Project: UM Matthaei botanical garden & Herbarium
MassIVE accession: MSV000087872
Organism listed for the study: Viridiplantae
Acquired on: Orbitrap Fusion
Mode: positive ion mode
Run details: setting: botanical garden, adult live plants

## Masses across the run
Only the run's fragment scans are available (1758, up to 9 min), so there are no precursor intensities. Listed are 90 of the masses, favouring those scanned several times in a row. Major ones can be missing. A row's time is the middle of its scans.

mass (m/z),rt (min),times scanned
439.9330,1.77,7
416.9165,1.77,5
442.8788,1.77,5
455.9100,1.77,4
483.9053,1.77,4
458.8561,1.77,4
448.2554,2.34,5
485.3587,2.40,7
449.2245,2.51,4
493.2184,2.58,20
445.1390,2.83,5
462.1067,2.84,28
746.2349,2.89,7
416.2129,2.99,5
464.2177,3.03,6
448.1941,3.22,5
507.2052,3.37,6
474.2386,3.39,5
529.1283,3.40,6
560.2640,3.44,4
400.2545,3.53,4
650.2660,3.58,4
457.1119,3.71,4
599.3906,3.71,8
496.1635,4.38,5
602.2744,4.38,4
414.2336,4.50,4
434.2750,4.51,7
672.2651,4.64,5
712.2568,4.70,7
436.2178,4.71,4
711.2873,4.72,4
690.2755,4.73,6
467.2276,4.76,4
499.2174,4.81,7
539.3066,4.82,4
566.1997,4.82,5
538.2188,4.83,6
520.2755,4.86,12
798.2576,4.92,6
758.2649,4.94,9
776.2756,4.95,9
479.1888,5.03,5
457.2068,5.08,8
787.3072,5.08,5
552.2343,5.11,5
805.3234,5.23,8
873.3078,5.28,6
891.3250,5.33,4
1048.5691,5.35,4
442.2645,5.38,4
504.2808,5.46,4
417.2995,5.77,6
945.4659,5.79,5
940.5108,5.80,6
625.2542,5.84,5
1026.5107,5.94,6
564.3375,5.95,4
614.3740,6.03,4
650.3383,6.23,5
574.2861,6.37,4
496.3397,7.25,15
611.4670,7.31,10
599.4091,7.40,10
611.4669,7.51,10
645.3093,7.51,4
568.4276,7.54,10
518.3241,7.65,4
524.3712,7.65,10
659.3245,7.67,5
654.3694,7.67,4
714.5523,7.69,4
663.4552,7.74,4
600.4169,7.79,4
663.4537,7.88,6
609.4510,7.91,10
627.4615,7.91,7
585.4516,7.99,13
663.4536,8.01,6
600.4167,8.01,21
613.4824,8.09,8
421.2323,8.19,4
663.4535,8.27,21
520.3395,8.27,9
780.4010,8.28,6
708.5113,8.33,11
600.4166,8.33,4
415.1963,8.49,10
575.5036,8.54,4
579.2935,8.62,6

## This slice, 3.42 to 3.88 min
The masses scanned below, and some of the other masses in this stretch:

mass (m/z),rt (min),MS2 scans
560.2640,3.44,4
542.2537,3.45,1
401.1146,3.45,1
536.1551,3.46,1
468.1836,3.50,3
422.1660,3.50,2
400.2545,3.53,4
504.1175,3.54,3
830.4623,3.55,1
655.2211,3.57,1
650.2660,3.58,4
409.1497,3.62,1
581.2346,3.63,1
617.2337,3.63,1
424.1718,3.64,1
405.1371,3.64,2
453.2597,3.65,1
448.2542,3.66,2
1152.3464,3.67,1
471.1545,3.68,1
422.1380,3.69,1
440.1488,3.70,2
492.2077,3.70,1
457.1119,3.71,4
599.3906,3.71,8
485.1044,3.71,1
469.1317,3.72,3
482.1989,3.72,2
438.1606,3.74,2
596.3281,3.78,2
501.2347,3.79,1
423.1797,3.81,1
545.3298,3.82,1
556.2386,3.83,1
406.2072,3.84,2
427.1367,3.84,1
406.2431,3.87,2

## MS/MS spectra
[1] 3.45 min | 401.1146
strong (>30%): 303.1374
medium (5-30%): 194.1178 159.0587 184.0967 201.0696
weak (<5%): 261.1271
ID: Neutral losses: H3PO4 to 303.1374. Tentatively S-acetylphosphopantotheine, CC(=O)SCCNC(=O)CCNC(=O)C(O)C(C)(C)COP(=O)(O)O (C13H25N2O8PS, [M+H]+). Likely class: Carboxylic acids and derivatives.
Possible structures for C13H25N2O8PS [M+H]+ (probability):
  S-acetylphosphopantotheine, CC(=O)SCCNC(=O)CCNC(=O)C(O)C(C)(C)COP(=O)(O)O, p=0.64
  other, p=0.36

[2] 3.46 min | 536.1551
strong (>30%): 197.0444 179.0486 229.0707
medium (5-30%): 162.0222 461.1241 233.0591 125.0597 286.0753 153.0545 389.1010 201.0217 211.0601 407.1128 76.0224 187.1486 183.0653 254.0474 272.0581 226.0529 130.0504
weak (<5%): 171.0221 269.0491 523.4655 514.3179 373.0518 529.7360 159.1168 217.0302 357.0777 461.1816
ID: Ion C20H30N3O12S+, likely [M+H]+ of C20H29N3O12S; structure open. Likely class: Carboxylic acids and derivatives.

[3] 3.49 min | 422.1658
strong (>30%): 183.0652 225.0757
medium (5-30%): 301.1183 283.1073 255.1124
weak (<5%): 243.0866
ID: Ion C17H28NO11+, likely [M+NH4]+ of C17H24O11; structure open. Likely class: Organooxygen compounds.

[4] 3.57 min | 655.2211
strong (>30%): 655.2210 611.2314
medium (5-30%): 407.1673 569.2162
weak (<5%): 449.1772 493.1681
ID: Ion C28H40NaO16+, likely [M+Na]+ of C28H40O16; structure open.

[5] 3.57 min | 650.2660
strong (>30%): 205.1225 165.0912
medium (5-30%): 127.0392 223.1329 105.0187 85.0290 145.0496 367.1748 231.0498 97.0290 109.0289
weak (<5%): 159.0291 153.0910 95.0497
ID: Comes out with scan 4, and together they fit one molecule, C28H40O16, as [M+Na]+ there and [M+NH4]+ here. The ion is then C28H44NO16+.

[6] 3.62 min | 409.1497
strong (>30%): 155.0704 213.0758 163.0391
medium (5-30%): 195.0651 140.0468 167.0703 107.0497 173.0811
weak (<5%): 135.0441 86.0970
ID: Best ion formula, uncertain: C20H25O9+.

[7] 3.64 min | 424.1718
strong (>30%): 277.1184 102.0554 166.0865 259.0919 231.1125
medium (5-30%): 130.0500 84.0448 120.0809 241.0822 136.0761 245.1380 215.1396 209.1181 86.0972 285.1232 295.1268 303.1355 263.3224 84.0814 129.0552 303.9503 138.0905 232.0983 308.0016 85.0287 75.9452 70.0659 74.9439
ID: Ion C19H26N3O8+, likely [M+H]+ of C19H25N3O8; structure open.
Possible structures for C19H25N3O8 [M+H]+ (probability):
  Glu-Glu-Phe, NC(CCC(=O)O)C(=O)NC(CCC(=O)O)C(=O)NC(Cc1ccccc1)C(=O)O, p=0.23
  Glu-Phe-Glu, NC(CCC(=O)O)C(=O)NC(Cc1ccccc1)C(=O)NC(CCC(=O)O)C(=O)O, p=0.06
  other, p=0.71

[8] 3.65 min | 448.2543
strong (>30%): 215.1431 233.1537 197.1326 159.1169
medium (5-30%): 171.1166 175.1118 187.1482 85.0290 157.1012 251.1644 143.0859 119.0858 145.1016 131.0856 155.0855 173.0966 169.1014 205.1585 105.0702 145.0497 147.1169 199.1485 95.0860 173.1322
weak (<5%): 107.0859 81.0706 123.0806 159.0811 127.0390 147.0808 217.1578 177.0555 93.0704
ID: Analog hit: Atractyloside A | CC(C)(OC1OC(CO)C(O)C(O)C1O)C1CCC(O)(CO)C2CC(=O)C(C)(O)C2C1 | [M+NH4]+ | delta -18.0106 | -H2O. That gives C21H38NO9+. The formula is firmer than the structure.

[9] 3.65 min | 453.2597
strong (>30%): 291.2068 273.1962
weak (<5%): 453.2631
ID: Ion C23H37N2O7+, likely [M+H]+ of C23H36N2O7; structure open. Likely class: Fatty Acyls.
Possible structures for C23H36N2O7 [M+H]+ (probability):
  CC(CCCCCC(=O)N1CCCC1c1cccnc1)OC1OC(CO)C(O)C(O)C1O (in silico), p=0.15
  CCCCCC(CC(=O)N1CCCC1c1cccnc1)OC1OC(CO)C(O)C(O)C1O (in silico), p=0.05
  other, p=0.80

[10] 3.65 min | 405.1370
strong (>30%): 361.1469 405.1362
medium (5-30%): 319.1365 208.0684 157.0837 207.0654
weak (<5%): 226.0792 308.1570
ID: Ion C15H26NaO11+, likely [M+Na]+ of C15H26O11; structure open.

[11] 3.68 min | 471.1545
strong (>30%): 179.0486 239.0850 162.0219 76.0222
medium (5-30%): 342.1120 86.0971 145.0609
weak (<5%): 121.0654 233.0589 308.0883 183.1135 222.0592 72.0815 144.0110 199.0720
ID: Ion C19H27N4O8S+, likely [M+H]+ of C19H26N4O8S; structure open. Likely class: Carboxylic acids and derivatives.
Possible structures for C19H26N4O8S [M+H]+ (probability):
  NC(CCC(=O)NC(CSC(=O)NCCc1ccc(O)cc1)C(=O)NCC(=O)O)C(=O)O (in silico), p=0.16
  other, p=0.84

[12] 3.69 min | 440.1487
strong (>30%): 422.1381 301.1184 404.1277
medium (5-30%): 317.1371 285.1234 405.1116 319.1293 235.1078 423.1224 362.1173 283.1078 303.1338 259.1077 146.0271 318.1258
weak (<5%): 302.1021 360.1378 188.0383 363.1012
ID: Ion C19H26N3O7S+, likely [M+H]+ of C19H25N3O7S; structure open.

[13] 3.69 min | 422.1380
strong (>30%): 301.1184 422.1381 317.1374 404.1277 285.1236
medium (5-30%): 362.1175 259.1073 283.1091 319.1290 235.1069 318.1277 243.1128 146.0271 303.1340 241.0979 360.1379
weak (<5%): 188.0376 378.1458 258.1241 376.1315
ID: Elutes with scan 12, and together they fit one molecule, C19H25N3O7S, as [M+H]+ there and [M+H-H2O]+ here. So this ion is probably C19H24N3O6S+.

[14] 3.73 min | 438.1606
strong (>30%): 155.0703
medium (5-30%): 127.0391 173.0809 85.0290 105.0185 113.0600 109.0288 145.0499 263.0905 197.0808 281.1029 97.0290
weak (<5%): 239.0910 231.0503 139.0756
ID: Composition C17H28NO12+; not identified further.

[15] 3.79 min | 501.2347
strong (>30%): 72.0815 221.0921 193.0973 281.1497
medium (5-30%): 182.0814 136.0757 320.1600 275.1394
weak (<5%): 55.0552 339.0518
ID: Ion C25H33N4O7+, likely [M+H]+ of C25H32N4O7; structure open.
Possible structures for C25H32N4O7 [M+H]+ (probability):
  CC(C)C(NC(=O)C(Cc1ccc(O)cc1)NC(=O)CN)C(=O)NC(Cc1ccc(O)cc1)C(=O)O (in silico), p=0.22
  other, p=0.78

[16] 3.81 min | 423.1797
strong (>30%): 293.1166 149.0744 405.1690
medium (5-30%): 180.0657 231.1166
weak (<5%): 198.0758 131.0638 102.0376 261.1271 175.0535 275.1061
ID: Ion C17H31N2O8S+, likely [M+H]+ of C17H30N2O8S; structure open.
Possible structures for C17H30N2O8S [M+H]+ (probability):
  CC(C)(CO)C(O)C(=O)NCCC(=O)NCCSC(=O)CC(O)CCC(=O)O, p=0.11
  CC(O)(CC(=O)O)CC(=O)SCCNC(=O)CCNC(=O)C(O)C(C)(C)CO (in silico), p=0.05
  other, p=0.84

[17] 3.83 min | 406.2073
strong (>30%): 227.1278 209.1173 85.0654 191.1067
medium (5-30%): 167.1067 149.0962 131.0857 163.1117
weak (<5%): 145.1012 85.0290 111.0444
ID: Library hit: 12:4+3O fatty acyl hexoside; C18H28O9; [M+NH4]+; O=C(O)CC1CCC(=O)C1CC=CCCOC1OC(CO)C(O)C(O)C1O. Stereochemistry is not determined. Compound class: Fatty Acyls.

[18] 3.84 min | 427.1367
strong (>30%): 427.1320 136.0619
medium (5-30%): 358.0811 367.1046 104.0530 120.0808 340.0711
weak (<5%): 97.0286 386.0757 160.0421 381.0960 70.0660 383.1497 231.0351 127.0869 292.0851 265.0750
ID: Elutes with scan 17, and together they fit one molecule, C18H28O9, as [M+NH4]+ there and [M+K]+ here. From this scan alone: By mass alone: 136.0619 C5H6N5+, 120.0808 C8H10N+, 97.0286 C5H5O2+. No formula scored well. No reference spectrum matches.

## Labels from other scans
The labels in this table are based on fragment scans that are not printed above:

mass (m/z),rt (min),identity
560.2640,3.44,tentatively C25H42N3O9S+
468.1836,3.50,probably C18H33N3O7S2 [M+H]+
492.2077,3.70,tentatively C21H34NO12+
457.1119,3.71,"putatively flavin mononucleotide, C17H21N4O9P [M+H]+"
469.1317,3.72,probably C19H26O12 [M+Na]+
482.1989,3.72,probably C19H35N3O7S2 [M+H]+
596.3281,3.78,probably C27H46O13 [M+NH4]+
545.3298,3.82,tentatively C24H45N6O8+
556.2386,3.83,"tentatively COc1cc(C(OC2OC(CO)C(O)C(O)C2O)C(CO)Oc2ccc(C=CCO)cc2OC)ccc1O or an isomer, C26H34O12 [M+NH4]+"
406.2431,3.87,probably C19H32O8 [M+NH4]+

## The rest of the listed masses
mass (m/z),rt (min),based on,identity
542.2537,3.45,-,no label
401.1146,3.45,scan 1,"tentatively S-acetylphosphopantotheine, C13H25N2O8PS [M+H]+"
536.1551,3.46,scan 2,probably C20H29N3O12S [M+H]+
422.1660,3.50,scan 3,probably C17H24O11 [M+NH4]+
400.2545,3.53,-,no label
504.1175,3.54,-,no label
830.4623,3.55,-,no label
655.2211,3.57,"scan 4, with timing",probably [M+Na]+ of the molecule that gives 650.2660 (C28H40O16)
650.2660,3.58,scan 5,probably C28H40O16 [M+NH4]+
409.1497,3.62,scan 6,tentatively C20H25O9+
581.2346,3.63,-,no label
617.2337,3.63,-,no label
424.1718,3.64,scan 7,probably C19H25N3O8 [M+H]+
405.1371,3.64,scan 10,probably C15H26O11 [M+Na]+
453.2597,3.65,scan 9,probably C23H36N2O7 [M+H]+
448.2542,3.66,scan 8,C21H38NO9+
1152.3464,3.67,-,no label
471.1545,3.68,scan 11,probably C19H26N4O8S [M+H]+
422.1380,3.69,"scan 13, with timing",probably [M+H-H2O]+ of the molecule that gives 440.1488 (C19H25N3O7S)
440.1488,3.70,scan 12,probably C19H25N3O7S [M+H]+
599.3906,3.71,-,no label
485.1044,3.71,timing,probably [M+K]+ of the molecule that gives 469.1317 (C19H26O12)
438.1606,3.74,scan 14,C17H28NO12+
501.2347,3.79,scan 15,probably C25H32N4O7 [M+H]+
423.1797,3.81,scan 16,probably C17H30N2O8S [M+H]+
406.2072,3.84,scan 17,"putatively 12:4+3O fatty acyl hexoside or an isomer, C18H28O9 [M+NH4]+"
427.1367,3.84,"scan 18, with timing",probably [M+K]+ of the molecule that gives 406.2072 (putatively 12:4+3O fatty acyl hexoside or an isomer)

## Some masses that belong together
- At 3.58 min, 2 masses probably come from one molecule, C28H40O16: 650.2660 [M+NH4]+ and 655.2211 [M+Na]+.
- At 3.70 min, 2 masses probably come from one molecule, C19H25N3O7S: 440.1488 [M+H]+ and 422.1380 [M+H-H2O]+.
- At 3.72 min, 2 masses probably come from one molecule, C19H26O12: 469.1317 [M+Na]+ and 485.1044 [M+K]+.
- At 3.84 min, 2 masses probably come from one molecule, putatively 12:4+3O fatty acyl hexoside or an isomer (C18H28O9): 406.2072 [M+NH4]+ and 427.1367 [M+K]+.